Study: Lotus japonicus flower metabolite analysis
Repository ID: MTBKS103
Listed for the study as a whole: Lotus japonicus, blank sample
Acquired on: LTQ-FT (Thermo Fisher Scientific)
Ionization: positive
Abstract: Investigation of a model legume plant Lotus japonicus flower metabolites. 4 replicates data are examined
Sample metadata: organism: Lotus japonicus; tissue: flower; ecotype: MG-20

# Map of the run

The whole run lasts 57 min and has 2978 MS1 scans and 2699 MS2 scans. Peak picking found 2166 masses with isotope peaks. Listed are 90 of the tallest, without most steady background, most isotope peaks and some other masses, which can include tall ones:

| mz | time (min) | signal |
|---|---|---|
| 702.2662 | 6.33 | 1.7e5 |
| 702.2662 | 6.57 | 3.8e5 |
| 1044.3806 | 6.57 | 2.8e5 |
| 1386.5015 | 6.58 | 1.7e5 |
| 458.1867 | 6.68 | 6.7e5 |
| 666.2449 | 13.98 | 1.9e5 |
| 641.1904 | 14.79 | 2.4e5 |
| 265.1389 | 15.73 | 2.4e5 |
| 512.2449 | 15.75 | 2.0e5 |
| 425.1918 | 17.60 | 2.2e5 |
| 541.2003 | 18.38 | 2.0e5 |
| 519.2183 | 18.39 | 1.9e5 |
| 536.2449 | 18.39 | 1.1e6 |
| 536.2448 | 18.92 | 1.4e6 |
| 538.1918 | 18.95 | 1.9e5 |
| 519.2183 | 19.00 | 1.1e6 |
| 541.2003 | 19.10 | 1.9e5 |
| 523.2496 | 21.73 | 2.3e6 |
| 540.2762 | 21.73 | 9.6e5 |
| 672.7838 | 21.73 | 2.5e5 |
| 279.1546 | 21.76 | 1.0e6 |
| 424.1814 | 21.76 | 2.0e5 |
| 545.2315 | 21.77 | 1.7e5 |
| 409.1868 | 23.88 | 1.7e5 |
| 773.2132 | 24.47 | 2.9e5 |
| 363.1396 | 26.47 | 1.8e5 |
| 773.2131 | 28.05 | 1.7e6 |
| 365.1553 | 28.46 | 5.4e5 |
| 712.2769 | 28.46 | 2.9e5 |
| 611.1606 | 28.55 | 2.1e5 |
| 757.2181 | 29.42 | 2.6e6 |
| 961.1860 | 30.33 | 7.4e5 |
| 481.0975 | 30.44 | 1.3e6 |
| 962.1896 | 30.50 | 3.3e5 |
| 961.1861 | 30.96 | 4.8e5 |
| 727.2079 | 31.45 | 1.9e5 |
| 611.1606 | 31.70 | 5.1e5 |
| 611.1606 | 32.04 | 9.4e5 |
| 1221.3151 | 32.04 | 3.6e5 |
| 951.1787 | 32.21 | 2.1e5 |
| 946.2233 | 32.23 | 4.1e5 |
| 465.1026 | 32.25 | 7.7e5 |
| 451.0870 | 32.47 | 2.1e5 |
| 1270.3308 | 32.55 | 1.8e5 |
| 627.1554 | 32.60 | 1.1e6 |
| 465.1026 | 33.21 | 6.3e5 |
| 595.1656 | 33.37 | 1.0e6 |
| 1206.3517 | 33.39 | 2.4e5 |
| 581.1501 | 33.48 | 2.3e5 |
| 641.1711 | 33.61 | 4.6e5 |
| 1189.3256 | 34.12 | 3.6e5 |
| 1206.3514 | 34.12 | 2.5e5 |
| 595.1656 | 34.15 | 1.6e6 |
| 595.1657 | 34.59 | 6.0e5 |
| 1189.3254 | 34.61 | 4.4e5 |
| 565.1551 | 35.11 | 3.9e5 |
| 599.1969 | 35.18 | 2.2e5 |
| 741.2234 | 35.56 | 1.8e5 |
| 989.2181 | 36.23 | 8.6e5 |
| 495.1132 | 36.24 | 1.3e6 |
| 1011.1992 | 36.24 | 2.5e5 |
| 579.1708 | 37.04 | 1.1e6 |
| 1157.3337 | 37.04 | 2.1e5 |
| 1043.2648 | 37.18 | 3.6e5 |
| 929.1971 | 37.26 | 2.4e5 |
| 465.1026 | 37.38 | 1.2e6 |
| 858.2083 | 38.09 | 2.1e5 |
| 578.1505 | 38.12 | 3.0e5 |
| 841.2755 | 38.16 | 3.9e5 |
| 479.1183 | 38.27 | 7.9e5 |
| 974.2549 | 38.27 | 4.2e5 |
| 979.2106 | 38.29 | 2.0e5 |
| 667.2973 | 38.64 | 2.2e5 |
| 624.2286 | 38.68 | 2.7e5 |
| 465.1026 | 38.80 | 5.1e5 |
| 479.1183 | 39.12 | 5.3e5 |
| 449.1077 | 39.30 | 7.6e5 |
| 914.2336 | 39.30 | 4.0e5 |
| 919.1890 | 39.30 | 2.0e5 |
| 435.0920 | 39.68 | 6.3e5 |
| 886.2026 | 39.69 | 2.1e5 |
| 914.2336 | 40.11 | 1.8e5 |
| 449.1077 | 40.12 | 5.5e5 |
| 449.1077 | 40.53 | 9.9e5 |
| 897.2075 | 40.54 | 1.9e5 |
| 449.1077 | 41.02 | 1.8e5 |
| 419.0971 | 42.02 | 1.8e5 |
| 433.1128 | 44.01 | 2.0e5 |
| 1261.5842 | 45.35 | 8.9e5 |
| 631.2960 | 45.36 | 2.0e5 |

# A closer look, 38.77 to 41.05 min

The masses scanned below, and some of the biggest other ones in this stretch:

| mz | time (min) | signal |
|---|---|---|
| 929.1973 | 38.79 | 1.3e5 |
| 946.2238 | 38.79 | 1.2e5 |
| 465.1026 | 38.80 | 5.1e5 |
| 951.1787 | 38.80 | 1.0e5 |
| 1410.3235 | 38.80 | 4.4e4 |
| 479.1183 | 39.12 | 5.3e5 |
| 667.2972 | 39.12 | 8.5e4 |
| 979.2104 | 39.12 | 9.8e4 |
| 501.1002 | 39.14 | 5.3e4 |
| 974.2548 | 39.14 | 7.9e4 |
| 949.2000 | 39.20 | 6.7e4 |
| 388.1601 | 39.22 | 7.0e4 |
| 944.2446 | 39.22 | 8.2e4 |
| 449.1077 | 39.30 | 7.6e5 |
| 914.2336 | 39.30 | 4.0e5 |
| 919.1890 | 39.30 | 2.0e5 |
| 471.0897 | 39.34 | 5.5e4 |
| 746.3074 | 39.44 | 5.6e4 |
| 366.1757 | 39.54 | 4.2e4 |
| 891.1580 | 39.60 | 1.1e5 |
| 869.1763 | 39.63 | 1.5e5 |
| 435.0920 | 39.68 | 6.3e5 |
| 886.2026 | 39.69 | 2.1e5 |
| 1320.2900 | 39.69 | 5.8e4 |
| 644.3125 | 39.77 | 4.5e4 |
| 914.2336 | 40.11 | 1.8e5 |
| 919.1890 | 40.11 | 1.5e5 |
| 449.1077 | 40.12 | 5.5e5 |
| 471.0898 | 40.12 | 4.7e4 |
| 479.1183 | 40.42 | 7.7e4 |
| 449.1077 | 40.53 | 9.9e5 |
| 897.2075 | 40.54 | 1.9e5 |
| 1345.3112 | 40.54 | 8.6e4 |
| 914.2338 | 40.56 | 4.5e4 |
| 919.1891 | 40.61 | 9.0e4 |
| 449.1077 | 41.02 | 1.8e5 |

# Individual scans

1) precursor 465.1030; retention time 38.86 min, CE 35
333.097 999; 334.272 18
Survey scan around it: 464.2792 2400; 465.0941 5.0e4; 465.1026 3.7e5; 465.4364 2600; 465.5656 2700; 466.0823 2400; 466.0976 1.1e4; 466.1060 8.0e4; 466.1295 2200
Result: Best ion formula, uncertain: C21H21O12+.
Peak assignments: 333.097 = C17H17O7+

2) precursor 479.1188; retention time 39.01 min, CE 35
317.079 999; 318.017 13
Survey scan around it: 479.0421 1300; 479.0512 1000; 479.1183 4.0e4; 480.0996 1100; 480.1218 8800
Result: Composition C22H23O12+; not identified further. This scan alone may not settle the call.
Peak assignments: 317.079 = C20H13O4+

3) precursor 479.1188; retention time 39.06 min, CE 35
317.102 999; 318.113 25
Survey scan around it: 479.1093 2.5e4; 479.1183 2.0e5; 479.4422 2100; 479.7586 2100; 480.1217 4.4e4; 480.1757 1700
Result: Composition C22H23O12+; not identified further. This scan alone may not settle the call.
Peak assignments: 317.102 = C17H17O6+

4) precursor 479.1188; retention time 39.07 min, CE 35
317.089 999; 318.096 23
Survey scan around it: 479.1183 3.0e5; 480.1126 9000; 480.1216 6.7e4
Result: Composition C22H23O12+; not identified further. This scan alone may not settle the call.
Peak assignments: 317.089 = C13H17O9+

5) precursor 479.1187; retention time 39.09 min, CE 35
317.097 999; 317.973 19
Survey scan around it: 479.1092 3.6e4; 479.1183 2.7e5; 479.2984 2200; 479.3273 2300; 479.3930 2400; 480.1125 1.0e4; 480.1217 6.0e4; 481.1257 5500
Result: Composition C22H23O12+; not identified further. This scan alone may not settle the call. Much of the strong signal is not assigned to this ion.

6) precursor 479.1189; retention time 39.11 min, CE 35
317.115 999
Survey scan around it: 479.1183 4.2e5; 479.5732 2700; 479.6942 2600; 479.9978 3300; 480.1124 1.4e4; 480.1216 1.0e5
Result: Composition C22H23O12+; not identified further. This scan alone may not settle the call.

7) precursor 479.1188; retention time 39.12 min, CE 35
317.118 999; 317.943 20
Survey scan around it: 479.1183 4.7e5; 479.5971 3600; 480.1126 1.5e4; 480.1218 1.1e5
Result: Composition C22H23O12+; not identified further. This scan alone may not settle the call.

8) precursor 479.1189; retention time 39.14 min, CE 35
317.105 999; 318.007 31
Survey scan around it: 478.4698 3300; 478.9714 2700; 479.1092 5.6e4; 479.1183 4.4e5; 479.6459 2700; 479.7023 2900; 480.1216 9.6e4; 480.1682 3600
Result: Composition C22H23O12+; not identified further. This scan alone may not settle the call.
Peak assignments: 317.105 = C17H17O6+

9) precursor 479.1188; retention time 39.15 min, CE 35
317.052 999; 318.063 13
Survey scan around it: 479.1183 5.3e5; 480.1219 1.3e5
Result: Composition C22H23O12+; not identified further. This scan alone may not settle the call.
Peak assignments: 317.052 = C12H13O10+

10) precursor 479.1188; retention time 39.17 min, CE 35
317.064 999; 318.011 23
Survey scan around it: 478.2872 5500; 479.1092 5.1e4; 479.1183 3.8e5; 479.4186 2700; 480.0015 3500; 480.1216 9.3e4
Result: Composition C22H23O12+; not identified further. This scan alone may not settle the call.
Peak assignments: 317.064 = C16H13O7+

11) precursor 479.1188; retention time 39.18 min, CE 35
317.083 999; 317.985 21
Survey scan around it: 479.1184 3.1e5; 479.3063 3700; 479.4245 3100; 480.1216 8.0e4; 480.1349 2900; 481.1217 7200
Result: Composition C22H23O12+; not identified further. This scan alone may not settle the call.
Peak assignments: 317.083 = C20H13O4+

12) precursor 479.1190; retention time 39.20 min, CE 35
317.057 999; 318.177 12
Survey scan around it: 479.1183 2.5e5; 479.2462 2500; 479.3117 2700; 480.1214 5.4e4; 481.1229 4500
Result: Composition C22H23O12+; not identified further. This scan alone may not settle the call. Much of the strong signal is not assigned to this ion.

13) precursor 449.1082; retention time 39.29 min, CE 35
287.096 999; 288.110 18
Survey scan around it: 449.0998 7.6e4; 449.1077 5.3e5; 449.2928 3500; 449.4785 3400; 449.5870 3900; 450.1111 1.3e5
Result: Best ion formula, uncertain: C21H21O11+.

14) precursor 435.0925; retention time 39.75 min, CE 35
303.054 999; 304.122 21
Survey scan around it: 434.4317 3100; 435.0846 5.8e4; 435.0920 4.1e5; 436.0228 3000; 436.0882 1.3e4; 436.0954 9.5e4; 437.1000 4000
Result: Best ion formula, uncertain: C20H19O11+. Much of the strong signal is not assigned to this ion.

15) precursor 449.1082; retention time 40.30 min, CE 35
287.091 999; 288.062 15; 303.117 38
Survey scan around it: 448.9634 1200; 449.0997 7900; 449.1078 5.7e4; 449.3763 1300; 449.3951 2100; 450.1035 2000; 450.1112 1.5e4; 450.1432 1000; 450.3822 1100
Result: Best ion formula, uncertain: C21H21O11+.
Peak assignments: 287.091 = C16H15O5+

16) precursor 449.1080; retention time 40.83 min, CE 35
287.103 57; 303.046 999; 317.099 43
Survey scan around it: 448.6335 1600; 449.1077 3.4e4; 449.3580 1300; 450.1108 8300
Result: Best ion formula, uncertain: C21H21O11+. Much of the strong signal is not assigned to this ion.

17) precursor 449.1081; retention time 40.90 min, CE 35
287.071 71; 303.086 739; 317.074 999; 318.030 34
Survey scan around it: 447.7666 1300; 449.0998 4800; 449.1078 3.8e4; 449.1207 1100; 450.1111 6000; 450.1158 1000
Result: Best ion formula, uncertain: C21H21O11+. This scan alone may not settle the call. Much of the strong signal is not assigned to this ion.

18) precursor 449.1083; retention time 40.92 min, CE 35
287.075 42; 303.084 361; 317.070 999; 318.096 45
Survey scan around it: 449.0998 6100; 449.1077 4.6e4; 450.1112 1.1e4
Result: Best ion formula, uncertain: C21H21O11+. This scan alone may not settle the call. Much of the strong signal is not assigned to this ion.

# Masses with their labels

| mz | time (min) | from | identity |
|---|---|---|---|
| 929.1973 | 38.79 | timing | probably [2M+H]+ of the molecule that gives 465.1026 (tentatively C21H20O12) |
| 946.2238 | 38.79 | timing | probably [2M+NH4]+ of the molecule that gives 465.1026 (tentatively C21H20O12) |
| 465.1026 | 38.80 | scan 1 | tentatively C21H21O12+, which with 929.1973, 951.1787 and 946.2238 fits [M+H]+ of C21H20O12 |
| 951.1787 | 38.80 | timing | probably [2M+Na]+ of the molecule that gives 465.1026 (tentatively C21H20O12) |
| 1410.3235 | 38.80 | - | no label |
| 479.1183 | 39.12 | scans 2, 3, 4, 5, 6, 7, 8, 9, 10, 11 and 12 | probably C22H23O12+, which with 501.1002, 979.2104 and 974.2548 fits [M+H]+ of C22H22O12 |
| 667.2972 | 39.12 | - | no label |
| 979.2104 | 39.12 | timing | probably [2M+Na]+ of the molecule that gives 479.1183 (C22H22O12) |
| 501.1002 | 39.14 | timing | probably [M+Na]+ of the molecule that gives 479.1183 (C22H22O12) |
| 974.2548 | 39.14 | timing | probably [2M+NH4]+ of the molecule that gives 479.1183 (C22H22O12) |
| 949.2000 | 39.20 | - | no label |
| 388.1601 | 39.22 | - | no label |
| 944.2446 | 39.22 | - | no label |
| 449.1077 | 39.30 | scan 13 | tentatively C21H21O11+, which with 471.0897, 919.1890 and 914.2336 fits [M+H]+ of C21H20O11 |
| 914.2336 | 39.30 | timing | probably [2M+NH4]+ of the molecule that gives 449.1077 (tentatively C21H20O11) |
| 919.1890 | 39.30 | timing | probably [2M+Na]+ of the molecule that gives 449.1077 (tentatively C21H20O11) |
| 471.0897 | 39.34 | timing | probably [M+Na]+ of the molecule that gives 449.1077 (tentatively C21H20O11) |
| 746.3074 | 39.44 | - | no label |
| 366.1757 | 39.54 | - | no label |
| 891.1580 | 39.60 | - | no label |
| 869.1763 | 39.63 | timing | probably [2M+H]+ of the molecule that gives 435.0920 (tentatively C20H18O11) |
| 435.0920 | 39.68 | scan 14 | tentatively C20H19O11+ (the spectrum may be mixed), which with 869.1763 and 886.2026 fits [M+H]+ of C20H18O11 |
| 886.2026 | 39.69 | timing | probably [2M+NH4]+ of the molecule that gives 435.0920 (tentatively C20H18O11) |
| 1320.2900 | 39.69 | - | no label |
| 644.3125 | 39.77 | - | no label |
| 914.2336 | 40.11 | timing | probably [2M+NH4]+ of the molecule that gives 449.1077 (tentatively C21H20O11) |
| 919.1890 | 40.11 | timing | probably [2M+Na]+ of the molecule that gives 449.1077 (tentatively C21H20O11) |
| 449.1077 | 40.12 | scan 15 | tentatively C21H21O11+, which with 471.0898, 919.1890 and 914.2336 fits [M+H]+ of C21H20O11 |
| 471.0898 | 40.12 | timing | probably [M+Na]+ of the molecule that gives 449.1077 (tentatively C21H20O11) |
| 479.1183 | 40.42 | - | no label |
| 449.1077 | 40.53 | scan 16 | tentatively C21H21O11+ (the spectrum may be mixed), which with 897.2075 and 914.2338 fits [M+H]+ of C21H20O11 |
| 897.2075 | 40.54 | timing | probably [2M+H]+ of the molecule that gives 449.1077 (tentatively C21H20O11) |
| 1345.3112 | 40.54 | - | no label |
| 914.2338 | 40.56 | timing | probably [2M+NH4]+ of the molecule that gives 449.1077 (tentatively C21H20O11) |
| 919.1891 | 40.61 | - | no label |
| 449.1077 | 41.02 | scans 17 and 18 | tentatively C21H21O11+ (the spectrum may be mixed) |

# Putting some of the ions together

- At 38.80 min, 4 masses probably come from one molecule, C21H20O12: 465.1026 [M+H]+, 929.1973 [2M+H]+, 951.1787 [2M+Na]+ and 946.2238 [2M+NH4]+.
- At 39.12 min, 4 masses probably come from one molecule, C22H22O12: 479.1183 [M+H]+, 501.1002 [M+Na]+, 979.2104 [2M+Na]+ and 974.2548 [2M+NH4]+.
- At 39.30 min, 4 masses probably come from one molecule, C21H20O11: 449.1077 [M+H]+, 471.0897 [M+Na]+, 919.1890 [2M+Na]+ and 914.2336 [2M+NH4]+.
- At 39.68 min, 3 masses probably come from one molecule, C20H18O11: 435.0920 [M+H]+, 869.1763 [2M+H]+ and 886.2026 [2M+NH4]+.
- At 40.12 min, 4 masses probably come from one molecule, C21H20O11: 449.1077 [M+H]+, 471.0898 [M+Na]+, 919.1890 [2M+Na]+ and 914.2336 [2M+NH4]+.
- At 40.53 min, 3 masses probably come from one molecule, C21H20O11: 449.1077 [M+H]+, 897.2075 [2M+H]+ and 914.2338 [2M+NH4]+.